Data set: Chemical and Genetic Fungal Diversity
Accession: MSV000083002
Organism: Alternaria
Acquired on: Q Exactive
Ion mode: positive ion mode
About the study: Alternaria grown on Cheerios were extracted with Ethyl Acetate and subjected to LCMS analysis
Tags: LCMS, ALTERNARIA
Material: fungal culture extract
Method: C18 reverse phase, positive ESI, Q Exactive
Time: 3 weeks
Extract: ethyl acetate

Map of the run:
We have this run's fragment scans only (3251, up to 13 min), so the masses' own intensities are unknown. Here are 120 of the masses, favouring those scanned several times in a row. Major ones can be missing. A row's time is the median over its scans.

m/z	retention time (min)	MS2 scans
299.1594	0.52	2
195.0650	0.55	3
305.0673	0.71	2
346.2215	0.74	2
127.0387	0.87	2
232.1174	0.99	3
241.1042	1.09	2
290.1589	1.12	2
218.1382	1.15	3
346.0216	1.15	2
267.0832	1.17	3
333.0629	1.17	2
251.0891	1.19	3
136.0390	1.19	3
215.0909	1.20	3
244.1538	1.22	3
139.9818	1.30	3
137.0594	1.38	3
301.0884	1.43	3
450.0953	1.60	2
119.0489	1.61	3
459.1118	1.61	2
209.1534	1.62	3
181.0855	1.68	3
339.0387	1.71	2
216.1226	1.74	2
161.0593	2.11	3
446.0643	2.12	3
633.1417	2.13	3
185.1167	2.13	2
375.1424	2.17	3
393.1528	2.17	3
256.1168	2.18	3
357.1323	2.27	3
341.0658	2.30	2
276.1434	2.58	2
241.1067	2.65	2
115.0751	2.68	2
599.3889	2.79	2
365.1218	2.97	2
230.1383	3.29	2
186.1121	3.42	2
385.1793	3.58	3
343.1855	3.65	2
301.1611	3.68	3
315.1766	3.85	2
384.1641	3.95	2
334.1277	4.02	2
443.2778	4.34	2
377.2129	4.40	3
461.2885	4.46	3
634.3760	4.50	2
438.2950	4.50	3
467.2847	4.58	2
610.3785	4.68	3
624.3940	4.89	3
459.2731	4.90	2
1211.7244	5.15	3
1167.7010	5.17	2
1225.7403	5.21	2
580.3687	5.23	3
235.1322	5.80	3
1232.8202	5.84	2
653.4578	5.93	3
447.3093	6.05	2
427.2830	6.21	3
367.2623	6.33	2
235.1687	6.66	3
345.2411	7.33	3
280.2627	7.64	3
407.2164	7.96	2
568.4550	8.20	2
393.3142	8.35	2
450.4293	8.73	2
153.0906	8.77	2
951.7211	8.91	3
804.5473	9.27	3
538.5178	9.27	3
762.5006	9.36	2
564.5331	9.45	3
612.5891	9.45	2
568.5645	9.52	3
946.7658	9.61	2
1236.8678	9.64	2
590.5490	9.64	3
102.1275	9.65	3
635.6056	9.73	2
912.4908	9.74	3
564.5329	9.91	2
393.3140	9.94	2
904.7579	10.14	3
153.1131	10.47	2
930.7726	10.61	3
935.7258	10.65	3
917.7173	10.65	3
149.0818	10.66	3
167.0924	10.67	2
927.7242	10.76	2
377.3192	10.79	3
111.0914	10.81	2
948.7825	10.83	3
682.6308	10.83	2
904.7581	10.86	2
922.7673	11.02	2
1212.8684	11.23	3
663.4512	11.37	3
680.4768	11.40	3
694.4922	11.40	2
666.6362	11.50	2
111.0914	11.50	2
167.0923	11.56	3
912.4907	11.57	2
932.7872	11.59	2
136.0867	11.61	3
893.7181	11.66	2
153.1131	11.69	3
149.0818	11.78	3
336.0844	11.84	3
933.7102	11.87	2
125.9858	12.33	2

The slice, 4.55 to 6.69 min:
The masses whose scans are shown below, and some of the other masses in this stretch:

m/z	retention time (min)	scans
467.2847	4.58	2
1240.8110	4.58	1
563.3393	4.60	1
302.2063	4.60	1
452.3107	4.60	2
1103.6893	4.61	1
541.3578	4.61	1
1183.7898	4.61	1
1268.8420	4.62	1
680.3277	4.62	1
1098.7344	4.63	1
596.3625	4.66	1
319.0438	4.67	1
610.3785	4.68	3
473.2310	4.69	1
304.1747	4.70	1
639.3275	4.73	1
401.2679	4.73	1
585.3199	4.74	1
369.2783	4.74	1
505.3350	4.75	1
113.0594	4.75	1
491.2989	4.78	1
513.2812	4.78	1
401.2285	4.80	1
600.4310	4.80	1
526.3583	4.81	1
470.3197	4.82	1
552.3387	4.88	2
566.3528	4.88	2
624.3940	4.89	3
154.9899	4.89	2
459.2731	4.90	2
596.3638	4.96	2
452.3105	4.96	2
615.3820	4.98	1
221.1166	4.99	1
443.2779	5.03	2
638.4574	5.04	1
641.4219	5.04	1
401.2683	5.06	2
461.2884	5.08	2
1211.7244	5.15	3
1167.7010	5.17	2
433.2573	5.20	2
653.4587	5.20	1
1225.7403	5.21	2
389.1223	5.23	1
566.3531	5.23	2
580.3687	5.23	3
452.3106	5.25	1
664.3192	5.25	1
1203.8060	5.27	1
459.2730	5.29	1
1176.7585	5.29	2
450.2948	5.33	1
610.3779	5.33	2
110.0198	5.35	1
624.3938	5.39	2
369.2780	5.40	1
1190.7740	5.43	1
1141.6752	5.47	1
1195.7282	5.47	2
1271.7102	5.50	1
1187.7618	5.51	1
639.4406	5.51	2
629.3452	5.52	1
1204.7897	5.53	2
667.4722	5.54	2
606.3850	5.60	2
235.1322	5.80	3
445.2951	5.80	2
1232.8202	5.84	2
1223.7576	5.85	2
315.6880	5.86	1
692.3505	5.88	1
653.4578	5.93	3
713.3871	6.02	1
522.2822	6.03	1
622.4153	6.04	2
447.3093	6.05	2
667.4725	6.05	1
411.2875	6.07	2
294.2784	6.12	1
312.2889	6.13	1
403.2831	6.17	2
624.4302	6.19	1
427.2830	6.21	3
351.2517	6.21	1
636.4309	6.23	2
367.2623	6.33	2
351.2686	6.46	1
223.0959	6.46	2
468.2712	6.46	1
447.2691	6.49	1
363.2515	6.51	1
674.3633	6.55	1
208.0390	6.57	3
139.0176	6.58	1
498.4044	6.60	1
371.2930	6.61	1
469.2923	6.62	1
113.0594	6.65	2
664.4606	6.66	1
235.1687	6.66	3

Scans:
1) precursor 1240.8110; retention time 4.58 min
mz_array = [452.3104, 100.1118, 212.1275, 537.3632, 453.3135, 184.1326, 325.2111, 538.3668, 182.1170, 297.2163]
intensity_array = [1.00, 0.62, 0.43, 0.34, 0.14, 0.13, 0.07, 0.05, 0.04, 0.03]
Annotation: Ion formula probably C60H110N11O16+. This ion alone may not settle the call. Confidence 0.68.

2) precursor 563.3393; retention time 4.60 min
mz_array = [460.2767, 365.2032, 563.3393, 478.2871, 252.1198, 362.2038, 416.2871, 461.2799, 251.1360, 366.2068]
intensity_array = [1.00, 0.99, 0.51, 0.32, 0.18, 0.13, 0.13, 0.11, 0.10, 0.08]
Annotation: Ion C27H48N4NaO7+, likely [M+Na]+ of C27H48N4O7; structure open. Confidence 0.81.

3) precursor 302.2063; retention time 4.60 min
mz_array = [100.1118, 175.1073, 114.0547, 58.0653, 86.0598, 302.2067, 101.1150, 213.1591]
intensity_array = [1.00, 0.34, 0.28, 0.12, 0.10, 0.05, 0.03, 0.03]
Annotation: Fragments: 175.1073 C7H15N2O3+, 114.0547 C5H8NO2+, 100.1118 C6H14N+, 58.0653 C3H8N+. Ion C14H28N3O4+, likely [M+H]+ of C14H27N3O4; structure open. Confidence 0.79.

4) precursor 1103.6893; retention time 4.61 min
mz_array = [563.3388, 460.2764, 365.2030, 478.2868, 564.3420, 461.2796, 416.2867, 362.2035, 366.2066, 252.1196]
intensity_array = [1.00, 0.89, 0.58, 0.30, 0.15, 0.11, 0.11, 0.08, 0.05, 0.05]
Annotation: Elutes with scan 2, and together they fit one molecule, C27H48N4O7, as [M+Na]+ there and [2M+Na]+ here. That would make the ion C54H96N8NaO14+.

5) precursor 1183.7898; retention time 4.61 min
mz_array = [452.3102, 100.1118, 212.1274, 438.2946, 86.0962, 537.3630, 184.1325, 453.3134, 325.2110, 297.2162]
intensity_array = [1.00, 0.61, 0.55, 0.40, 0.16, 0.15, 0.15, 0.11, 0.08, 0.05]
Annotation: Small ions: 100.1118 C6H14N+, 86.0962 C5H12N+. Possible markers: 86.0962 (leucine or isoleucine immonium). Formula: undetermined. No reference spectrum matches.

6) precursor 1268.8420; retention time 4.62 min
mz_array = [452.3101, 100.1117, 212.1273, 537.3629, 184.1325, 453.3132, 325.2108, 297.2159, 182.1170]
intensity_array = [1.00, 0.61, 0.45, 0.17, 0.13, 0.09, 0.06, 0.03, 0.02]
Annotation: Ion C62H114N11O16+, likely [2M+NH4]+ of C31H55N5O8; structure open. This ion alone may not settle the call. Confidence 0.88.

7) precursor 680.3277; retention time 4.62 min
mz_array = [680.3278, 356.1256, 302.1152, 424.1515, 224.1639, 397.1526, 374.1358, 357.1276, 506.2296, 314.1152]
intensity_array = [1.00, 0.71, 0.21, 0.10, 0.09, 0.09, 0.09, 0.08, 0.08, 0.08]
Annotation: Formula: undetermined. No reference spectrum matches.

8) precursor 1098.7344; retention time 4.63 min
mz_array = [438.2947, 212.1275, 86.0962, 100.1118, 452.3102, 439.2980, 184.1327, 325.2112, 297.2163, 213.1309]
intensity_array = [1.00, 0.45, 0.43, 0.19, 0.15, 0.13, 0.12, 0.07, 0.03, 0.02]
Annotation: Ion formula probably C54H100N9O14+. This ion alone may not settle the call. Confidence 0.84.

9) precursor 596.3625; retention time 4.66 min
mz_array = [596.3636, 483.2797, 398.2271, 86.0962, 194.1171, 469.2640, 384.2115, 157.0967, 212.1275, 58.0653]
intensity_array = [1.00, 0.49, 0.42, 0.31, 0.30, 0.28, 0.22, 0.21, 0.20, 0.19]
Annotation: Assigned ions: 483.2797 C23H39N4O7+, 469.2640 C22H37N4O7+, 398.2271 C19H32N3O6+, 384.2115 C18H30N3O6+, 194.1171 C11H16NO2+, 86.0962 C5H12N+. Likely Destruxin F, CCC(C)C1NC(=O)C2CCCN2C(=O)C(CC(C)O)OC(=O)CCNC(=O)C(C)N(C)C(=O)C(C(C)C)N(C)C1=O or a close isomer (C29H49N5O8, [M+H]+). Confidence 0.78. Class: Peptidomimetics.

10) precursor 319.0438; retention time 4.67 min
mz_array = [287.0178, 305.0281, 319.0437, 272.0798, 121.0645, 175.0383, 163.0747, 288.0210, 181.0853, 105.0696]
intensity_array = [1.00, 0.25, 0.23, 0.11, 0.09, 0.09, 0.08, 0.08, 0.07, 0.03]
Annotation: Losses from the precursor: CH4O to 287.0178. [M+H]+ of C15H10O8; a weak lead is Lateropyrone, COC(=O)c1oc(=O)c2c(O)c3c(=O)cc(C)oc3cc2c1O or something close to it. Confidence 0.64.
Candidates for C15H10O8 [M+H]+, with the chance of each: Lateropyrone, COC(=O)c1oc(=O)c2c(O)c3c(=O)cc(C)oc3cc2c1O 42%; COC(=O)c1c(C)c2c(=O)cc(O)c3c(O)oc(O)c(c1=O)c32 15%; something else 43%

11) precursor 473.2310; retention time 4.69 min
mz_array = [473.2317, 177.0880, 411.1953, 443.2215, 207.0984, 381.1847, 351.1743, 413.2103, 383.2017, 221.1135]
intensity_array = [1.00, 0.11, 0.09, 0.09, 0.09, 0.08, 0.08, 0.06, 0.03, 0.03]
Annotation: Losses from the precursor: CH2O to 443.2215, C2H4O2 to 413.2103. Fragments: 443.2215 C16H32N6NaO7+, 413.2103 C15H30N6NaO6+, 411.1953 C15H28N6NaO6+, 381.1847 C14H26N6NaO5+. Ion formula probably C17H34N6NaO8+. Confidence 0.67.

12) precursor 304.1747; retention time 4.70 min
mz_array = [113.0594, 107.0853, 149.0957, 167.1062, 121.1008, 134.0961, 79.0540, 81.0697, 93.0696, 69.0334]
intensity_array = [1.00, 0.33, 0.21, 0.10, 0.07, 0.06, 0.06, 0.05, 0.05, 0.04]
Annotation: Likely C=C(C)C(=O)OCCOCCOCCOC(=O)C(=C)C (C14H22O6, [M+NH4]+). Confidence 0.71.
Candidates for C14H22O6 [M+NH4]+, with the chance of each: C=C(C)C(=O)OCCOCCOCCOC(=O)C(=C)C 71%; something else 29%

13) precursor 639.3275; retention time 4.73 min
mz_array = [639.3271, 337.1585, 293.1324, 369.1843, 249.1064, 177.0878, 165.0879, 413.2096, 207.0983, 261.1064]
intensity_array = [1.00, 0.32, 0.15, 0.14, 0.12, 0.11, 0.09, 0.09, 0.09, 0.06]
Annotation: Formula: undetermined. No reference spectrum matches.

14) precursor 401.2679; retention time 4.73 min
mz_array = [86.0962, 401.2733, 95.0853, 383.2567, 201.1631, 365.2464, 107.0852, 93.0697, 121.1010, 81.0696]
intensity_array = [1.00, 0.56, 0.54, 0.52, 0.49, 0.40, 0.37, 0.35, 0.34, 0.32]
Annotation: Losses from the precursor: H2O to 383.2567, 2 H2O to 365.2464. Small ions: 121.1010 C9H13+, 107.0852 C8H11+, 95.0853 C7H11+, 93.0697 C7H9+, 86.0962 C5H12N+. Possible markers: 86.0962 (leucine or isoleucine immonium). Formula: undetermined. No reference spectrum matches.

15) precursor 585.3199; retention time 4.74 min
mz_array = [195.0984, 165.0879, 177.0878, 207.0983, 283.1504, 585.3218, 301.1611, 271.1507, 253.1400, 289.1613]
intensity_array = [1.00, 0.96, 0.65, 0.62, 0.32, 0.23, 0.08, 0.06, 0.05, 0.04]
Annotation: Formula: undetermined. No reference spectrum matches.

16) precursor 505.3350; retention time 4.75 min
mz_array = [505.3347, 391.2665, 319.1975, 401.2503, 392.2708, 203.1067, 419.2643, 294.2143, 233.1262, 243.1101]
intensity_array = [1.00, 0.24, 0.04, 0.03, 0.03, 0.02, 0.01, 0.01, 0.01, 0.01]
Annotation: Fragments: 401.2503 C20H34N4NaO3+, 391.2665 C19H36N4NaO3+, 203.1067 C13H15O2+. Ion formula probably C25H46N4NaO5+. Confidence 0.56.

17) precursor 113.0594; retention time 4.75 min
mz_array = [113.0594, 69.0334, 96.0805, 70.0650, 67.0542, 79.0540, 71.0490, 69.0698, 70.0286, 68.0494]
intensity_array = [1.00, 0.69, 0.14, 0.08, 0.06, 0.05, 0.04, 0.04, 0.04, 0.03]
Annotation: Small ions: 79.0540 C6H7+, 71.0490 C4H7O+, 69.0698 C5H9+, 69.0334 C4H5O+, 67.0542 C5H7+. Formula: undetermined. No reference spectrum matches.

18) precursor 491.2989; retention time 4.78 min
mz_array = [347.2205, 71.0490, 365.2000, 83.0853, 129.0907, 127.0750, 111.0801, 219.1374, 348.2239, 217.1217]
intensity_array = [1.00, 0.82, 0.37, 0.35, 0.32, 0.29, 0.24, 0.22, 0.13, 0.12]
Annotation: Ion formula probably C28H43O7+. Confidence 0.81.

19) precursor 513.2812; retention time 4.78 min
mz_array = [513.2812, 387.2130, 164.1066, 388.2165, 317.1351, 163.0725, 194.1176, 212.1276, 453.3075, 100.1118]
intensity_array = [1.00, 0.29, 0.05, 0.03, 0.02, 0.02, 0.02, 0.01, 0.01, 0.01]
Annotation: Ion formula probably C28H42NaO7+. Confidence 0.57.

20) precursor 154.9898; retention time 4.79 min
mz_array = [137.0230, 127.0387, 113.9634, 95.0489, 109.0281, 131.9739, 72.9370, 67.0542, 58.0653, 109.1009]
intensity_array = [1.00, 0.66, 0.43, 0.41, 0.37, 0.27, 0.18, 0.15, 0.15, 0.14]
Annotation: Probably not a sample metabolite as such: iron adduct ion, FeC4H7N2O+. This scan alone may not settle the call. Confidence 0.91.

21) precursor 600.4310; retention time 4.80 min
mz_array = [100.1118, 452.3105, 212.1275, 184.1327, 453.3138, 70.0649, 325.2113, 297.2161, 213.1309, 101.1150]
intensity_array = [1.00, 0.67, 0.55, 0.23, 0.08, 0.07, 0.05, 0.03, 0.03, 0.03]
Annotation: Ion C30H58N5O7+, likely [M+NH4]+ of C30H54N4O7; structure open. Confidence 0.89. Class: Carboxylic acids and derivatives.

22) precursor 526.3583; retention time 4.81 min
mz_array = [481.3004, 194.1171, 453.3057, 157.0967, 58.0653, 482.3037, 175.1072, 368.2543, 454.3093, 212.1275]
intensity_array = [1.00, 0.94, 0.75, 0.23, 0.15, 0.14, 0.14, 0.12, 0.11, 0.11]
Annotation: Losses from the precursor: C2H7N to 481.3004. Small ions: 157.0967 C7H13N2O2+, 58.0653 C3H8N+. Ranked ion formulas (unconfirmed): C26H48N5O6+, score 0.15. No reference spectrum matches.

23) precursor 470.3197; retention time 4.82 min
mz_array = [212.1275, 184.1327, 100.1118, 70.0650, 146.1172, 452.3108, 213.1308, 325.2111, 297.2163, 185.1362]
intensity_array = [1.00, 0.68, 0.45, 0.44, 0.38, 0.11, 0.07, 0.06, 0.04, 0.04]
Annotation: Assigned ions: 212.1275 C11H18NO3+, 184.1327 C10H18NO2+, 100.1118 C6H14N+, 70.0650 C4H8N+. Ion C24H44N3O6+, likely [M+H]+ of C24H43N3O6; structure open. Confidence 0.81. Class: Carboxylic acids and derivatives.

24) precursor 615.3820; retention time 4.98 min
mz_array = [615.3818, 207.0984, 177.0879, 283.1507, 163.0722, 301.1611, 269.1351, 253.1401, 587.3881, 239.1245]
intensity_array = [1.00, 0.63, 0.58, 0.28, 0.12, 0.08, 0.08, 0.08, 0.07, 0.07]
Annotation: Ion C30H52N6NaO6+, likely [M+Na]+ of C30H52N6O6; structure open. This ion alone may not settle the call. Confidence 0.92.

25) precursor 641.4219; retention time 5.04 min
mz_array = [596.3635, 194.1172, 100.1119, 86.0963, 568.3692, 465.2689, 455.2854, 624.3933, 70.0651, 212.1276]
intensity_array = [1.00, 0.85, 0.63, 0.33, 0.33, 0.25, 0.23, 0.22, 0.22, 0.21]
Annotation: Ion C31H57N6O8+, likely [M+NH4]+ of C31H53N5O8; structure open. Confidence 0.99. Class: Peptidomimetics.

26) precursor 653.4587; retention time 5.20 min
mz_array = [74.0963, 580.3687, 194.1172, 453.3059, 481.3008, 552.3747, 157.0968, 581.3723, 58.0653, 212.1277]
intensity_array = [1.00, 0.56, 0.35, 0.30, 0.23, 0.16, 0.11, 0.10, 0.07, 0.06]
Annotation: Small ions: 157.0968 C7H13N2O2+, 74.0963 C4H12N+, 58.0653 C3H8N+. Formula: undetermined. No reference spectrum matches.

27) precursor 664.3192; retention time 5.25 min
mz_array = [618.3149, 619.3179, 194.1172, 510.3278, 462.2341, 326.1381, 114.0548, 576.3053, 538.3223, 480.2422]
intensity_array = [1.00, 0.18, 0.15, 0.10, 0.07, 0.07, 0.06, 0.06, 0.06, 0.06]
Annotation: Losses from the precursor: CH2O2 to 618.3149. Small ions: 114.0548 C5H8NO2+. Formula: undetermined. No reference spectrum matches.

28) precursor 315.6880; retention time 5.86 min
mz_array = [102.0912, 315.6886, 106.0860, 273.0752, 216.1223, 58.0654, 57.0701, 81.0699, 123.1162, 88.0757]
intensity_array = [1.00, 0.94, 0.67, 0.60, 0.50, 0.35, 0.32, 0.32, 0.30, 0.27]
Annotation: Small ions: 106.0860 C4H12NO2+, 102.0912 C5H12NO+, 81.0699 C6H9+, 58.0654 C3H8N+, 57.0701 C4H9+. Formula: undetermined. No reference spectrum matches.

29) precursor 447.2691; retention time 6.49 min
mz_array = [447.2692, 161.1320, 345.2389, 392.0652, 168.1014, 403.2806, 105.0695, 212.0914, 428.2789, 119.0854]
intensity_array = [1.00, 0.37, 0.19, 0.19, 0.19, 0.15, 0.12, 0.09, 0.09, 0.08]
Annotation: Losses from the precursor: CO2 to 403.2806. Ion formula probably C24H40NaO6+. This scan alone may not settle the call. Confidence 0.73.

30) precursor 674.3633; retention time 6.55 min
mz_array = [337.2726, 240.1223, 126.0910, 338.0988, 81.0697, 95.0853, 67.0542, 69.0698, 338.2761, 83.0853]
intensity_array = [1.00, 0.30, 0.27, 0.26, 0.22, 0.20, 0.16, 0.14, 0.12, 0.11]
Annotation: Small ions: 126.0910 C7H12NO+, 95.0853 C7H11+, 81.0697 C6H9+, 69.0698 C5H9+, 67.0542 C5H7+. Formula: undetermined. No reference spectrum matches.

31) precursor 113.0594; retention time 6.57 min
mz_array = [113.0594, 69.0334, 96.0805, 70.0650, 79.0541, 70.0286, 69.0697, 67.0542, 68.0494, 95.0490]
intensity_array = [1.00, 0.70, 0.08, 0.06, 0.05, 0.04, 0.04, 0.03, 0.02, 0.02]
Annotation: Tentatively (Hydroxyethyl)methacrylate, C=C(C)C(=O)OCCO (C6H10O3, [M+H-H2O]+). Confidence 0.67.
Candidates for C6H10O3 [M+H-H2O]+, with the chance of each: (Hydroxyethyl)methacrylate, C=C(C)C(=O)OCCO 67%; something else 33%

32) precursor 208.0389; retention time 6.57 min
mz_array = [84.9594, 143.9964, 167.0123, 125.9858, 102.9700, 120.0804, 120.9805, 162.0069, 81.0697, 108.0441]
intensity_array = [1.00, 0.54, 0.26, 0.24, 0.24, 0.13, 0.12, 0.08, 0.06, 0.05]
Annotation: Probably not a sample metabolite as such: calcium adduct ion, CaC7H10N3O2+. This scan alone may not settle the call. Confidence 0.79.

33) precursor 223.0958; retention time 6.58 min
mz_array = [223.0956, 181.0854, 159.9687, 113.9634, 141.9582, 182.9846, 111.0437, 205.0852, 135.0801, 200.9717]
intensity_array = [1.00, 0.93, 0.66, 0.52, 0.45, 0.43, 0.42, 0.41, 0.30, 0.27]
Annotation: Losses from the precursor: H2O to 205.0852, C2H2O to 181.0854. Ion C12H15O4+, likely [M+H]+ of C12H14O4; structure open. This scan alone may not settle the call. Confidence 0.92.

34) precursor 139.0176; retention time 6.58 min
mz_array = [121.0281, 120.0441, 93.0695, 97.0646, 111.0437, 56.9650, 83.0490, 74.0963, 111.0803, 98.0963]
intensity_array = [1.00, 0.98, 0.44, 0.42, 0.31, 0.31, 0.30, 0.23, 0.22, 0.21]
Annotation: Probably not a sample metabolite as such: calcium adduct ion, CaC4H7N2O+. This scan alone may not settle the call. Confidence 0.77.

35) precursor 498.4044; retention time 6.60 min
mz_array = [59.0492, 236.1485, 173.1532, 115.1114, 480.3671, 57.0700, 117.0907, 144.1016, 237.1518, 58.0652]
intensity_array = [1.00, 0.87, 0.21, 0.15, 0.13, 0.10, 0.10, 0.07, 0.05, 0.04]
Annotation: Small ions: 173.1532 C10H21O2+, 117.0907 C6H13O2+, 115.1114 C7H15O+, 59.0492 C3H7O+, 57.0700 C4H9+. Formula: undetermined. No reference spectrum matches.

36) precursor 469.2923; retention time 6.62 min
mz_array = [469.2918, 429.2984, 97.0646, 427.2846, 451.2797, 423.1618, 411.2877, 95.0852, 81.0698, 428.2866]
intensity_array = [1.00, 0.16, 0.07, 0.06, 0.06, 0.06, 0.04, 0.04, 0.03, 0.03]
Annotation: Ion formula probably C27H42NaO5+. This ion alone may not settle the call. Confidence 0.76.

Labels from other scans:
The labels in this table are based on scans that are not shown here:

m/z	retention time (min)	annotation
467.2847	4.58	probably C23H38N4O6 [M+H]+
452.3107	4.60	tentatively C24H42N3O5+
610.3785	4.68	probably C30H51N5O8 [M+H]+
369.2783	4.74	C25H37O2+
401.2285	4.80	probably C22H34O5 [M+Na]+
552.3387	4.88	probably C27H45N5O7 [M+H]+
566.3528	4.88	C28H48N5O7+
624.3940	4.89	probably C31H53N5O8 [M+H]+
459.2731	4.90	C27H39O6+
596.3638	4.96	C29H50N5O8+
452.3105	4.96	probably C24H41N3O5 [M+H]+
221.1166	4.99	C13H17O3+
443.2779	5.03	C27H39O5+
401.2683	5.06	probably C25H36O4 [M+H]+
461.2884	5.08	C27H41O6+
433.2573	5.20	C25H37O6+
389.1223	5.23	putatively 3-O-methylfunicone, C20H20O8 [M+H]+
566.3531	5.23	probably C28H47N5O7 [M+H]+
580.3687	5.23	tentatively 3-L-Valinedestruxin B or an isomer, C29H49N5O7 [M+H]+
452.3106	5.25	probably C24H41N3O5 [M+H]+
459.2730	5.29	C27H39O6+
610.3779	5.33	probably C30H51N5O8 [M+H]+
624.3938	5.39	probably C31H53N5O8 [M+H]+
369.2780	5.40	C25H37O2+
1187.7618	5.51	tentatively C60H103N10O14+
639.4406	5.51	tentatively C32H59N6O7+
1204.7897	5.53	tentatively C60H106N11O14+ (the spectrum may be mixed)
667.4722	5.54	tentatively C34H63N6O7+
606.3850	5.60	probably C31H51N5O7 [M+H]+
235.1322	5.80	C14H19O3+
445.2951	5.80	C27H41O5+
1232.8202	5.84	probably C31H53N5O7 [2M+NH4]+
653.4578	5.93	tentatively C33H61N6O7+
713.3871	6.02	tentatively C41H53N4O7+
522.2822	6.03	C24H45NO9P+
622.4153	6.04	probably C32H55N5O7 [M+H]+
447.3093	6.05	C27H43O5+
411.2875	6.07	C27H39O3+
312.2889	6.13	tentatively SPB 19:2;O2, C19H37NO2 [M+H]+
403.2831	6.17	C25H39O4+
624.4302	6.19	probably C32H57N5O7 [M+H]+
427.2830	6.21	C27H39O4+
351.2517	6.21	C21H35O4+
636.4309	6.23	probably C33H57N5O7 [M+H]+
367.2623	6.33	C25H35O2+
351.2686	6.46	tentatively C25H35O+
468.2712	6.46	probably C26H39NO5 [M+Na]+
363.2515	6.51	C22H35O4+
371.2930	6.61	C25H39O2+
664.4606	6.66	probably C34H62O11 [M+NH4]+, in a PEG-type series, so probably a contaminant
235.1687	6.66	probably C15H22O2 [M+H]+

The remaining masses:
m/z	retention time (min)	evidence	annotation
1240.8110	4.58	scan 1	tentatively C60H110N11O16+
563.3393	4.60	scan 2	probably C27H48N4O7 [M+Na]+
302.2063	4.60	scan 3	probably C14H27N3O4 [M+H]+
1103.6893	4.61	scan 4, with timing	probably [2M+Na]+ of the molecule that gives 563.3393 (C27H48N4O7)
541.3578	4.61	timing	probably [M+H]+ of the molecule that gives 563.3393 (C27H48N4O7)
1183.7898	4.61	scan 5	unassigned
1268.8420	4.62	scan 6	probably C31H55N5O8 [2M+NH4]+
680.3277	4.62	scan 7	unassigned
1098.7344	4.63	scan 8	tentatively C54H100N9O14+
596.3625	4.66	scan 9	likely Destruxin F or an isomer, C29H49N5O8 [M+H]+
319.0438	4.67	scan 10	tentatively Lateropyrone or an isomer, C15H10O8 [M+H]+
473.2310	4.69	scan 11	tentatively C17H34N6NaO8+
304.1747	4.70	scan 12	likely C=C(C)C(=O)OCCOCCOCCOC(=O)C(=C)C, C14H22O6 [M+NH4]+, usually a lab contaminant
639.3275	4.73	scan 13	unassigned
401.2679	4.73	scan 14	unassigned
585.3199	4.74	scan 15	unassigned
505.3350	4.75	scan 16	tentatively C25H46N4NaO5+
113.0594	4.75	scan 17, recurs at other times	unassigned (perhaps background, or a peak's tail)
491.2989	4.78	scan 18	tentatively C28H43O7+
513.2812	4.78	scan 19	tentatively C28H42NaO7+
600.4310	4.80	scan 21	probably C30H54N4O7 [M+NH4]+
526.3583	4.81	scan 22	unassigned
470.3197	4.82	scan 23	probably C24H43N3O6 [M+H]+
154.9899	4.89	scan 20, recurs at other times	probably an iron adduct ion (perhaps background, or a peak's tail)
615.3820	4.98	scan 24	probably C30H52N6O6 [M+Na]+
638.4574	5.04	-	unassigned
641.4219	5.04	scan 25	probably C31H53N5O8 [M+NH4]+
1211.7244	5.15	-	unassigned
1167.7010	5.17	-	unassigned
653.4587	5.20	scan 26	unassigned
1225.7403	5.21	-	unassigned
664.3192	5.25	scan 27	unassigned
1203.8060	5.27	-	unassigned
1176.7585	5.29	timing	probably [2M+NH4]+ of the molecule that gives 580.3687 (tentatively 3-L-Valinedestruxin B or an isomer)
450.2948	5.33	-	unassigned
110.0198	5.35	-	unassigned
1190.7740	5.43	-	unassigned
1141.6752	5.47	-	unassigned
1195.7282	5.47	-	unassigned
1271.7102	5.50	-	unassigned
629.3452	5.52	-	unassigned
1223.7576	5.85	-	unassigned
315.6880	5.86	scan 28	unassigned
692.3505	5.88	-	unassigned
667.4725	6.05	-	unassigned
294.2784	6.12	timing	probably [M+H-H2O]+ of the molecule that gives 312.2889 (tentatively SPB 19:2;O2)
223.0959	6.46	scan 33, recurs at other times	probably C12H14O4 [M+H]+ (perhaps background, or a peak's tail)
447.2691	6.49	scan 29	tentatively C24H40NaO6+
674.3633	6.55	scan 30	unassigned
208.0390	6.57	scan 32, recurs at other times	probably a calcium adduct ion (perhaps background, or a peak's tail)
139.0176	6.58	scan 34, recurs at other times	probably a calcium adduct ion (perhaps background, or a peak's tail)
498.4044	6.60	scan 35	unassigned
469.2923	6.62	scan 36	tentatively C27H42NaO5+
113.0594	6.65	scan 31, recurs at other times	tentatively (Hydroxyethyl)methacrylate, C6H10O3 [M+H-H2O]+, usually a lab contaminant (perhaps background, or a peak's tail)

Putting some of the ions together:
- At 4.60 min, 3 masses probably come from one molecule, C27H48N4O7: 563.3393 [M+Na]+, 541.3578 [M+H]+ and 1103.6893 [2M+Na]+.
- At 5.23 min, 2 masses probably come from one molecule, tentatively 3-L-Valinedestruxin B or an isomer (C29H49N5O7): 580.3687 [M+H]+ and 1176.7585 [2M+NH4]+.
- At 6.13 min, 2 masses probably come from one molecule, tentatively SPB 19:2;O2 (C19H37NO2): 312.2889 [M+H]+ and 294.2784 [M+H-H2O]+.